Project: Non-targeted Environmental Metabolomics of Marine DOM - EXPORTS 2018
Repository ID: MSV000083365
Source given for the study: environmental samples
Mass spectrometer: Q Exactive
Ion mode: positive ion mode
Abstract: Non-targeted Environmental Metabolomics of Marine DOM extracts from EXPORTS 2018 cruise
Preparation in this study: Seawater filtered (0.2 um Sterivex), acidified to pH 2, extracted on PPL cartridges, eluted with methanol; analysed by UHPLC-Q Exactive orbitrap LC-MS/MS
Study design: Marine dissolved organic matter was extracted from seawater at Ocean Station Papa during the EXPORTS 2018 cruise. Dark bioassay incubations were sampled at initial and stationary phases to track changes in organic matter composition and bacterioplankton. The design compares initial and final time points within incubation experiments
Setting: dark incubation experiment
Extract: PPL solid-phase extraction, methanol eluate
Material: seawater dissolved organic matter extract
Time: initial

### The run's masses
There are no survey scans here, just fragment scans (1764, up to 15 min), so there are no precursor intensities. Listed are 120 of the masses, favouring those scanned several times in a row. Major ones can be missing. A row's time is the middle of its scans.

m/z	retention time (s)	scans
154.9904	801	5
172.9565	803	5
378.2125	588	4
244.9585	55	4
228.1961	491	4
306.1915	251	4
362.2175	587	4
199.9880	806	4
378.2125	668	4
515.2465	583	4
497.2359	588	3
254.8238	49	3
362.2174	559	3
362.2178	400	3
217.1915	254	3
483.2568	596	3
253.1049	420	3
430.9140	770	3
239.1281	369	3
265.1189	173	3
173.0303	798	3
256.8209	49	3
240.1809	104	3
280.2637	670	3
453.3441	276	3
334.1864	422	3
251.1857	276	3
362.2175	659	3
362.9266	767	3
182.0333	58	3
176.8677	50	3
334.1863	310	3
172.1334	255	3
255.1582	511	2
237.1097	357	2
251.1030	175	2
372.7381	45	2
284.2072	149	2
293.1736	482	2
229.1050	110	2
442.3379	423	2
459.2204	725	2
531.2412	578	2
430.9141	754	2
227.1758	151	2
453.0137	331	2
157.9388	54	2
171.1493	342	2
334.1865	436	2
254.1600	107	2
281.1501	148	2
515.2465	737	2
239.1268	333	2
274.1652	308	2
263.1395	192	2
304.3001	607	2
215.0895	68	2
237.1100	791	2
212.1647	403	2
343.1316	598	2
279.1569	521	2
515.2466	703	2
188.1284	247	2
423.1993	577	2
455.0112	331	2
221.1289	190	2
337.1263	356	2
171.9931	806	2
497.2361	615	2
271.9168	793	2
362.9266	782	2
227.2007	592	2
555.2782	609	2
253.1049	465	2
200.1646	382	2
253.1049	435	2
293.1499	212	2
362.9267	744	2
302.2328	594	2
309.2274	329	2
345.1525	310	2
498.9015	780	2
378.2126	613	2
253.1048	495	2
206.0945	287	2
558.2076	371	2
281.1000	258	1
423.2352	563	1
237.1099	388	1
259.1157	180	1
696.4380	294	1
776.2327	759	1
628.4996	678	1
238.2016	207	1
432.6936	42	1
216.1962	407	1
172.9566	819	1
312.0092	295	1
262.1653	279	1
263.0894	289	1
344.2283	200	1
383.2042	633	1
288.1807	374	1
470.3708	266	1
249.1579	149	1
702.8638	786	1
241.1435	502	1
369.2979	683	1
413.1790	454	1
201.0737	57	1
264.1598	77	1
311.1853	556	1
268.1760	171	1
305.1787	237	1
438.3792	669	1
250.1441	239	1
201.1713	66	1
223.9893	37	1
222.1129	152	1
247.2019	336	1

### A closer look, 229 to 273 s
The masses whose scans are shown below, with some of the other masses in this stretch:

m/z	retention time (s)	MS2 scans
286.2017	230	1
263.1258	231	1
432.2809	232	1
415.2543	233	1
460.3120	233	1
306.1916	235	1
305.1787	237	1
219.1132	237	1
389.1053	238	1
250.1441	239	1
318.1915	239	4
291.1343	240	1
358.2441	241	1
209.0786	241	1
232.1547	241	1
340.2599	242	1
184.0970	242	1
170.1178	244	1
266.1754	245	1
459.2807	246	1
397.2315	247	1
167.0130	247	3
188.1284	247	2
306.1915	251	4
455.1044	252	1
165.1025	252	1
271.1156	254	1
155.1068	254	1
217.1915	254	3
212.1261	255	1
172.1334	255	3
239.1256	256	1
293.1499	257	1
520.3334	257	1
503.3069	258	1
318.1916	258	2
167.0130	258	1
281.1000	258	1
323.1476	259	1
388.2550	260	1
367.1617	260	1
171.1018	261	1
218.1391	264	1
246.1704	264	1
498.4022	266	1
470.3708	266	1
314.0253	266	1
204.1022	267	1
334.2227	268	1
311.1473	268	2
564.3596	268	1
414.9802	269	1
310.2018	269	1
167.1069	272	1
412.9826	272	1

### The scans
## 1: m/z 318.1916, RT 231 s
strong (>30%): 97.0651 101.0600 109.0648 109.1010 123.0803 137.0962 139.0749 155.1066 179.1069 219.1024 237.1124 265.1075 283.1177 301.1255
Ion formula probably C15H28NO6+. This spectrum alone may not be enough to confirm it. Confidence 0.68.
Fragment ions: 237.1124: C13H17O4+; 219.1024: C13H15O3+; 155.1066: C9H15O2+; 139.0749: C8H11O2+; 137.0962: C9H13O+; 109.1010: C8H13+; 109.0648: C7H9O+; 101.0600: C5H9O2+; 97.0651: C6H9O+

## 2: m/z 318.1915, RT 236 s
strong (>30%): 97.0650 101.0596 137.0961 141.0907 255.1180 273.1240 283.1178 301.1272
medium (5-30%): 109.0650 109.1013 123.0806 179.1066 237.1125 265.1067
Ion formula probably C15H28NO6+. This ion alone may not settle the call. Confidence 0.67.
Fragment ions: 237.1125: C13H17O4+; 141.0907: C8H13O2+; 137.0961: C9H13O+; 109.1013: C8H13+; 109.0650: C7H9O+; 101.0596: C5H9O2+; 97.0650: C6H9O+

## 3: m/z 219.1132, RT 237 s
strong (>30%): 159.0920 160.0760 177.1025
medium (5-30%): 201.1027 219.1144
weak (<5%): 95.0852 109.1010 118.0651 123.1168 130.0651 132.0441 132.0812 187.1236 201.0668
Likely formula C12H14N2O2 ([M+H]+, ion C12H15N2O2+). Confidence 1.00. Class: Indoles and derivatives.
Fragment ions: 219.1144: precursor; 201.1027: C12H13N2O+ (H2O lost); 177.1025: C10H13N2O+ (C2H2O lost); 160.0760: C10H10NO+ (C2H5NO lost); 159.0920: C10H11N2+ (C2H4O2 lost)
Structure candidates for C12H14N2O2 [M+H]+, most likely first: N-Acetylserotonin, CC(=O)NCCc1c[nH]c2ccc(O)cc12: 11%; 3a-acetoxyl-1,2,3,3a,8,8a-hexahydropyrrolo-[2,3-b]indol, CC(=O)OC12CCNC1Nc1ccccc12: 3%; something else: 86%

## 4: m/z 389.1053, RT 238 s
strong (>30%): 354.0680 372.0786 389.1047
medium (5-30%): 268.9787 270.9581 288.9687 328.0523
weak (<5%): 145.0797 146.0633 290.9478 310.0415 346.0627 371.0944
Neutral losses: NH3 to 372.0786, H2O + NH3 to 354.0680. Ranked ion formulas (unconfirmed): C23H18ClN2O2+ 0.75; C14H22N4O5PS+ 0.13. Under C23H18ClN2O2+: assigned product ions: 372.0786 C23H15ClNO2+, 371.0944 C23H16ClN2O+, 354.0680 C23H13ClNO+, 328.0523 C21H11ClNO+. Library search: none.

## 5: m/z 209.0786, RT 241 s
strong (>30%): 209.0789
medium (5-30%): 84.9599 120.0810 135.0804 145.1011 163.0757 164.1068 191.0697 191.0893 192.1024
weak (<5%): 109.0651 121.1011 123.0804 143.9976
Fragments with one fitting formula: 109.0651 C7H9O+. No formula scored well. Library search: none.

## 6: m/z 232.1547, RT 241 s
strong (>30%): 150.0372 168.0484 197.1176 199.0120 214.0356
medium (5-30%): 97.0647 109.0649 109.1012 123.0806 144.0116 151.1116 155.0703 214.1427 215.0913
Ion formula probably C11H22NO4+.

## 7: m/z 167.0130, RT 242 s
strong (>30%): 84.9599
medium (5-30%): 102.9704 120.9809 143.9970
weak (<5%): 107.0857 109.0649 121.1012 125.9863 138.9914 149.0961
Likely inorganic or metal-containing ion. Confidence 0.80.

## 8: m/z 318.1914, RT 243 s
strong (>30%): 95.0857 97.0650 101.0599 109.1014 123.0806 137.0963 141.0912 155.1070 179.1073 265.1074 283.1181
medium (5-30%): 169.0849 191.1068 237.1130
Ion formula probably C15H28NO6+. Confidence 0.60.
Fragment ions: 237.1130: C13H17O4+; 191.1068: C12H15O2+; 155.1070: C9H15O2+; 141.0912: C8H13O2+; 137.0963: C9H13O+; 109.1014: C8H13+; 101.0599: C5H9O2+; 97.0650: C6H9O+; 95.0857: C7H11+

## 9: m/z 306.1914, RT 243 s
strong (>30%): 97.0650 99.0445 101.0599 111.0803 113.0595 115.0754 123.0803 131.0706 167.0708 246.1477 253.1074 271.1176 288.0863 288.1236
Ion formula probably C14H28NO6+. Confidence 0.75.
Fragment ions: 167.0708: C9H11O3+; 131.0706: C6H11O3+; 115.0754: C6H11O2+; 113.0595: C6H9O2+; 111.0803: C7H11O+; 101.0599: C5H9O2+; 99.0445: C5H7O2+; 97.0650: C6H9O+

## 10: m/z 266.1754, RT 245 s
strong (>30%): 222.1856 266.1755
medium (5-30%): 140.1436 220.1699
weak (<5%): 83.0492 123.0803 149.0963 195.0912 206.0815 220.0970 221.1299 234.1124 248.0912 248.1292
Composition C15H24NO3+; not identified further. Confidence 0.99.
Fragment ions: 266.1755: precursor; 222.1856: C14H24NO+ (CO2 lost); 220.1699: C14H22NO+ (CH2O2 lost); 140.1436: C9H18N+; 83.0492: C5H7O+

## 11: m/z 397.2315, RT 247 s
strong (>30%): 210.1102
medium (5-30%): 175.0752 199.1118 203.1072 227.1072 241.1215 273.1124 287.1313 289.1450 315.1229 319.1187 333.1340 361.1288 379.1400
Ion formula probably C18H34N2NaO6+. Confidence 0.55.
Fragment ions: 227.1072: C15H15O2+; 210.1102: C9H17NNaO3+; 203.1072: C13H15O2+; 199.1118: C14H15O+; 175.0752: C11H11O2+

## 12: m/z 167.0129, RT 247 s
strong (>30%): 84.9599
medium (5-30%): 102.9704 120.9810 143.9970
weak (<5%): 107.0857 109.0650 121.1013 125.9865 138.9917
Likely inorganic or metal-containing ion. Confidence 0.80.

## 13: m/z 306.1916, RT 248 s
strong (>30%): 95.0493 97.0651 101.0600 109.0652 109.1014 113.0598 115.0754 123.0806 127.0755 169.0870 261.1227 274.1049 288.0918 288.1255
Ion formula probably C14H28NO6+. Confidence 0.61.
Fragment ions: 127.0755: C7H11O2+; 115.0754: C6H11O2+; 113.0598: C6H9O2+; 109.1014: C8H13+; 109.0652: C7H9O+; 101.0600: C5H9O2+; 97.0651: C6H9O+; 95.0493: C6H7O+

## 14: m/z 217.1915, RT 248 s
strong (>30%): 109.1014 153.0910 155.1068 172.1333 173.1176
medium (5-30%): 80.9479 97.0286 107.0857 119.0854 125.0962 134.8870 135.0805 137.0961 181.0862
The ion at 109.1014 would be the monomer if this is a proton-bound dimer. Neutral losses: C2H7N to 172.1333. Fragments with one fitting formula: 172.1333 C9H18NO2+, 109.1014 C8H13+. No formula scored well. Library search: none.

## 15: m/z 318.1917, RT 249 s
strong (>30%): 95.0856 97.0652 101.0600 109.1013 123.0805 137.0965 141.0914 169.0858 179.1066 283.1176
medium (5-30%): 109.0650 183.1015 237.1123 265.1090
Likely formula C15H24O6 ([M+NH4]+, ion C15H28NO6+). This scan alone may not settle the call. Confidence 0.80.
Fragment ions: 237.1123: C13H17O4+; 183.1015: C10H15O3+; 169.0858: C9H13O3+; 141.0914: C8H13O2+; 137.0965: C9H13O+; 109.1013: C8H13+; 109.0650: C7H9O+; 101.0600: C5H9O2+; 97.0652: C6H9O+; 95.0856: C7H11+

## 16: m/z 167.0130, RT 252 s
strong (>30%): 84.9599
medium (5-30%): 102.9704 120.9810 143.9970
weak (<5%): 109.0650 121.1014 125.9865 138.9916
Likely inorganic or metal-containing ion. Confidence 0.80.

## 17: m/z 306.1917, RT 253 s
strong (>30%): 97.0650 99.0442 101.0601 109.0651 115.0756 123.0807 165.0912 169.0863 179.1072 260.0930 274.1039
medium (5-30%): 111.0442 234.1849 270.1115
Ion formula probably C14H28NO6+. This scan alone may not settle the call. Confidence 0.79.
Fragment ions: 179.1072: C11H15O2+; 165.0912: C10H13O2+; 115.0756: C6H11O2+; 111.0442: C6H7O2+; 109.0651: C7H9O+; 101.0601: C5H9O2+; 99.0442: C5H7O2+; 97.0650: C6H9O+

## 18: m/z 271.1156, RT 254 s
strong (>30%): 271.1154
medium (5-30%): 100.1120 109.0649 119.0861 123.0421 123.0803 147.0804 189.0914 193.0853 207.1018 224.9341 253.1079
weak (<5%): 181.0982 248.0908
Ion formula probably C11H20NaO6+. This scan alone may not settle the call. Confidence 0.89.
Fragment ions: 271.1154: precursor; 193.0853: C11H13O3+; 147.0804: C10H11O+; 123.0421: C5H8NaO2+; 119.0861: C9H11+; 109.0649: C7H9O+

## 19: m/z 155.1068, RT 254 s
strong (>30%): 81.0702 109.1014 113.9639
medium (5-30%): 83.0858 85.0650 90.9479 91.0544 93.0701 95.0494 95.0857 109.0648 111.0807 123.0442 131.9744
Likely formula C9H14O2 ([M+H]+, ion C9H15O2+). Confidence 0.84.
Fragment ions: 111.0807: C7H11O+ (C2H4O lost); 109.1014: C8H13+ (CH2O2 lost); 109.0648: C7H9O+ (C2H6O lost); 95.0857: C7H11+ (C2H4O2 lost); 95.0494: C6H7O+ (C3H8O lost); 93.0701: C7H9+ (C2H6O2 lost); 91.0544: C7H7+; 85.0650: C5H9O+ (C4H6O lost); 83.0858: C6H11+ (C3H4O2 lost); 81.0702: C6H9+ (C3H6O2 lost)
Structure candidates for C9H14O2 [M+H]+, most likely first: 4-Oxo-2-nonenal, CCCCCC(=O)C=CC=O: 9%; 5-pentyl-3H-furan-2-one, CCCCCC1=CCC(=O)O1: 9%; 2-propan-2-ylcyclohexane-1,4-dione, CC(C)C1CC(=O)CCC1=O: 3%; something else: 79%

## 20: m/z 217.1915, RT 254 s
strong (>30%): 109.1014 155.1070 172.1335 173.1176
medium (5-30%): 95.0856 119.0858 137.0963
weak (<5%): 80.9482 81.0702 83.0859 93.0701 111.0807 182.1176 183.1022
The ion at 109.1014 would be the monomer if this is a proton-bound dimer. Neutral losses: C2H7N to 172.1335. Fragments with one fitting formula: 172.1335 C9H18NO2+, 109.1014 C8H13+, 95.0856 C7H11+. No formula scored well. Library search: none.

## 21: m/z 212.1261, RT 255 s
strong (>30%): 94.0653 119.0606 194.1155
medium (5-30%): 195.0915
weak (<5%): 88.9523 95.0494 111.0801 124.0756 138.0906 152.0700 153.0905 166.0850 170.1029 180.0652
Neutral losses: H2O to 194.1155. No formula scored well. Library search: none.

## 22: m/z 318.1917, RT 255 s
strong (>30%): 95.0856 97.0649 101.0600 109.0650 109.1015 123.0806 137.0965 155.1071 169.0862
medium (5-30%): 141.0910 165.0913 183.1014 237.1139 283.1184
Likely formula C15H24O6 ([M+NH4]+, ion C15H28NO6+). Confidence 0.88.
Fragment ions: 183.1014: C10H15O3+; 169.0862: C9H13O3+; 165.0913: C10H13O2+; 155.1071: C9H15O2+; 141.0910: C8H13O2+; 137.0965: C9H13O+; 109.1015: C8H13+; 109.0650: C7H9O+; 101.0600: C5H9O2+; 97.0649: C6H9O+; 95.0856: C7H11+

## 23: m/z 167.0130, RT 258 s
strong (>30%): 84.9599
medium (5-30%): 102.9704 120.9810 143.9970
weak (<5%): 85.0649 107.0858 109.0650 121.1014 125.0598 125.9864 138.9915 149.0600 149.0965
Likely inorganic or metal-containing ion. Confidence 0.80.

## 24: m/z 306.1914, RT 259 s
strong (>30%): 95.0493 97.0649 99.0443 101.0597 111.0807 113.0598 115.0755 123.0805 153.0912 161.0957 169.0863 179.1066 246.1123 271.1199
Ion formula probably C14H28NO6+. Confidence 0.81.
Fragment ions: 179.1066: C11H15O2+; 161.0957: C11H13O+; 153.0912: C9H13O2+; 115.0755: C6H11O2+; 113.0598: C6H9O2+; 111.0807: C7H11O+; 101.0597: C5H9O2+; 99.0443: C5H7O2+; 97.0649: C6H9O+; 95.0493: C6H7O+

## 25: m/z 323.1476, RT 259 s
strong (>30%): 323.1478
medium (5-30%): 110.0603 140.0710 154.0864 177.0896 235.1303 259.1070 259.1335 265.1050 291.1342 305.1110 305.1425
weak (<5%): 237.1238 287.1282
Ion formula probably C15H24NaO6+. This scan alone may not settle the call.

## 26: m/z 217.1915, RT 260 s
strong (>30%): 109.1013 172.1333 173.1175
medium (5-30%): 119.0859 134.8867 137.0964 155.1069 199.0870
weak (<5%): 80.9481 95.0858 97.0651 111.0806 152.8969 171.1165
Neutral losses: C2H7N to 172.1333. Fragments with one fitting formula: 172.1333 C9H18NO2+, 109.1013 C8H13+. No formula scored well. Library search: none.

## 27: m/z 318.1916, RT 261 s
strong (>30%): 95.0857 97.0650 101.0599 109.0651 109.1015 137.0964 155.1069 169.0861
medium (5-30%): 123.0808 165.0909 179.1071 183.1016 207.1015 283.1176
Likely formula C15H24O6 ([M+NH4]+, ion C15H28NO6+). Confidence 0.89.
Fragment ions: 207.1015: C12H15O3+; 183.1016: C10H15O3+; 169.0861: C9H13O3+; 165.0909: C10H13O2+; 155.1069: C9H15O2+; 137.0964: C9H13O+; 109.1015: C8H13+; 109.0651: C7H9O+; 101.0599: C5H9O2+; 97.0650: C6H9O+; 95.0857: C7H11+

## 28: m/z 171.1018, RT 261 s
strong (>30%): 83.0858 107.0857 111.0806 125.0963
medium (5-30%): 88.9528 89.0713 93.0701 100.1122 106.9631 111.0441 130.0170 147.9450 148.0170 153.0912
Likely formula C9H14O3 ([M+H]+, ion C9H15O3+). Confidence 0.86.
Fragment ions: 153.0912: C9H13O2+ (H2O lost); 125.0963: C8H13O+ (CH2O2 lost); 111.0806: C7H11O+ (C2H4O2 lost); 111.0441: C6H7O2+ (C3H8O lost); 107.0857: C8H11+ (CH2O2 + H2O lost); 93.0701: C7H9+ (C2H6O3 lost); 83.0858: C6H11+ (C3H4O3 lost)

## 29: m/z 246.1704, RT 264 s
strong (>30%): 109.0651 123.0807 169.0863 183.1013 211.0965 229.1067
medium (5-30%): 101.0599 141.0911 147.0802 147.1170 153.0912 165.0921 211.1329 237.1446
Likely formula C12H20O4 ([M+NH4]+, ion C12H24NO4+). Confidence 0.91.
Fragment ions: 211.1329: C12H19O3+ (H2O + NH3 lost); 183.1013: C10H15O3+; 169.0863: C9H13O3+; 165.0921: C10H13O2+; 153.0912: C9H13O2+; 147.1170: C11H15+; 147.0802: C10H11O+; 141.0911: C8H13O2+; 109.0651: C7H9O+; 101.0599: C5H9O2+

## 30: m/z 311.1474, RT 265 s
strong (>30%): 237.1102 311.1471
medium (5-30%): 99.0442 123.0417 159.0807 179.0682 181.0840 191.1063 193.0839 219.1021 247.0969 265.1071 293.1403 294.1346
Ion formula probably C14H24NaO6+. This scan alone may not settle the call. Confidence 0.70.
Fragment ions: 311.1471: precursor; 237.1102: C11H18NaO4+ (C3H6O2 lost); 219.1021: C13H15O3+; 193.0839: C9H14NaO3+; 191.1063: C12H15O2+; 181.0840: C8H14NaO3+; 179.0682: C8H12NaO3+; 159.0807: C11H11O+; 123.0417: C5H8NaO2+; 99.0442: C5H7O2+

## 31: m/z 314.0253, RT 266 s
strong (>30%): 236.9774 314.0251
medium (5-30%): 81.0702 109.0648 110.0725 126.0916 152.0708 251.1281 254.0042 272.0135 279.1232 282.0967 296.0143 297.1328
Neutral losses: H2O to 296.0143, C2H2O to 272.0135, C2H4O2 to 254.0042. Fragments with one fitting formula: 109.0648 C7H9O+, 81.0702 C6H9+. Ranked ion formulas (unconfirmed): C6H14NNaO10P+ 0.28. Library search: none.

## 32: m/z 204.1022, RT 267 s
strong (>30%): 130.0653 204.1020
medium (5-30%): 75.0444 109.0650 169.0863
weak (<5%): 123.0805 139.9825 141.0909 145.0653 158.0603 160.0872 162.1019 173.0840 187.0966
Composition C12H14NO2+; not identified further. Confidence 0.99.
Fragment ions: 204.1020: precursor; 130.0653: C9H8N+ (C3H6O2 lost); 109.0650: C7H9O+ (C5H5NO lost); 75.0444: C3H7O2+

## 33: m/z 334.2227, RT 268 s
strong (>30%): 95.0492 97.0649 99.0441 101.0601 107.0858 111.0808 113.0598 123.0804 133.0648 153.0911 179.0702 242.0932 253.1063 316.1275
Ion formula probably C16H32NO6+. Confidence 0.60.
Fragment ions: 179.0702: C10H11O3+; 153.0911: C9H13O2+; 133.0648: C9H9O+; 113.0598: C6H9O2+; 111.0808: C7H11O+; 107.0858: C8H11+; 101.0601: C5H9O2+; 99.0441: C5H7O2+; 97.0649: C6H9O+; 95.0492: C6H7O+
Structure candidates for C16H28O6 [M+NH4]+, most likely first: CCCCOC1C(C2COC(C)(C)O2)OC2OC(C)(C)OC21: 18%; something else: 82%

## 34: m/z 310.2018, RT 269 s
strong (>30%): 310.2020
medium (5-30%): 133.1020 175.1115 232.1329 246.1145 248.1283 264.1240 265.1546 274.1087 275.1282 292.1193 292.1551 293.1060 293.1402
Ion formula probably C17H28NO4+.

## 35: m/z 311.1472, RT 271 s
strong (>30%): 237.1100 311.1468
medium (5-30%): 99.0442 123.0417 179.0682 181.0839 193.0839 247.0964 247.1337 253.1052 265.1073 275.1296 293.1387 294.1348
Ion formula probably C14H24NaO6+. Confidence 0.63.
Fragment ions: 311.1468: precursor; 253.1052: C11H18NaO5+ (C3H6O lost); 237.1100: C11H18NaO4+ (C3H6O2 lost); 193.0839: C9H14NaO3+; 181.0839: C8H14NaO3+; 179.0682: C8H12NaO3+; 123.0417: C5H8NaO2+; 99.0442: C5H7O2+

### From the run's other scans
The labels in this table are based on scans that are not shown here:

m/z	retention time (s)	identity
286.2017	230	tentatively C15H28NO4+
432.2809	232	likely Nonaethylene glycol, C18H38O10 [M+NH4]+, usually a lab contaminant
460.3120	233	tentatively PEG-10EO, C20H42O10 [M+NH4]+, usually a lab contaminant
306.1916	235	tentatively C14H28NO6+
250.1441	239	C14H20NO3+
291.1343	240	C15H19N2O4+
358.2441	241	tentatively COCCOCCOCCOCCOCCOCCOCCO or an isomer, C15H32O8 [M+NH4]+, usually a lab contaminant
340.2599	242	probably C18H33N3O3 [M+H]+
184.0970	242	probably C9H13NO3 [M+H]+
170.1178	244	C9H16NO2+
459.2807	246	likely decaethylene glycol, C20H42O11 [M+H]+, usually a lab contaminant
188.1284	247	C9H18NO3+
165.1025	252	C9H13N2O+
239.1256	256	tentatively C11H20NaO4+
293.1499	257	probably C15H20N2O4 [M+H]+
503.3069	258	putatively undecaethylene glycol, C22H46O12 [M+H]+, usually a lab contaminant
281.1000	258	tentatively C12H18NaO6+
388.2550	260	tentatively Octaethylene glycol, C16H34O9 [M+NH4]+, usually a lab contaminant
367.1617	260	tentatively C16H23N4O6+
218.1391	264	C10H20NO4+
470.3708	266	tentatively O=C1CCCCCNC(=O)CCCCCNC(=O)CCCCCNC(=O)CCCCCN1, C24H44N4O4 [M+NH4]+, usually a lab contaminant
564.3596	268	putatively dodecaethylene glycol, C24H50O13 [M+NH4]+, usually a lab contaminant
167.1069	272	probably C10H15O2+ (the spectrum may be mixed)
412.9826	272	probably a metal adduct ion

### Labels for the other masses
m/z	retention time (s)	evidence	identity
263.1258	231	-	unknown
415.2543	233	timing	probably [M+H]+ of the molecule that gives 432.2809 (likely Nonaethylene glycol), usually a lab contaminant
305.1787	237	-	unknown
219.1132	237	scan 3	probably C12H14N2O2 [M+H]+
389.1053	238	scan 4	unknown
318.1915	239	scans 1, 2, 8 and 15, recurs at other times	probably C15H24O6 [M+NH4]+ (perhaps background, or a peak's tail)
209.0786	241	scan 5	unknown
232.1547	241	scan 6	tentatively C11H22NO4+
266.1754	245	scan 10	C15H24NO3+
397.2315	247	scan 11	tentatively C18H34N2NaO6+
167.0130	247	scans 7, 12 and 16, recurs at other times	probably an inorganic or metal-containing ion (perhaps background, or a peak's tail)
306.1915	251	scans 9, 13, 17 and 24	tentatively C14H28NO6+
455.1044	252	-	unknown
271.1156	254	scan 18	tentatively C11H20NaO6+
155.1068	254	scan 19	probably C9H14O2 [M+H]+
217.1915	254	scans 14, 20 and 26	unknown
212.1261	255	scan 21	unknown
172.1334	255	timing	probably [M+NH4]+ of the molecule that gives 155.1068 (C9H14O2)
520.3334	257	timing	probably [M+NH4]+ of the molecule that gives 503.3069 (putatively undecaethylene glycol), usually a lab contaminant
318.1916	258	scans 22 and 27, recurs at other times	probably C15H24O6 [M+NH4]+ (perhaps background, or a peak's tail)
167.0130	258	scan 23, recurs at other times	probably an inorganic or metal-containing ion (perhaps background, or a peak's tail)
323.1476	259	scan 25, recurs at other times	tentatively C15H24NaO6+ (perhaps background, or a peak's tail)
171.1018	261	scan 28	probably C9H14O3 [M+H]+
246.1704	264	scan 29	probably C12H20O4 [M+NH4]+
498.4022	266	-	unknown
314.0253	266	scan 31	unknown
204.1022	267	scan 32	C12H14NO2+
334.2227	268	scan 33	tentatively C16H32NO6+
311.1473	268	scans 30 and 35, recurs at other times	tentatively C14H24NaO6+ (perhaps background, or a peak's tail)
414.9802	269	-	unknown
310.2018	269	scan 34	tentatively C17H28NO4+

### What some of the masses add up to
- At 232 s, 2 masses probably come from one molecule, likely Nonaethylene glycol (C18H38O10), usually a lab contaminant: 432.2809 [M+NH4]+ and 415.2543 [M+H]+.
- At 254 s, 2 masses probably come from one molecule, C9H14O2: 155.1068 [M+H]+ and 172.1334 [M+NH4]+.
- At 258 s, 2 masses probably come from one molecule, putatively undecaethylene glycol (C22H46O12), usually a lab contaminant: 503.3069 [M+H]+ and 520.3334 [M+NH4]+.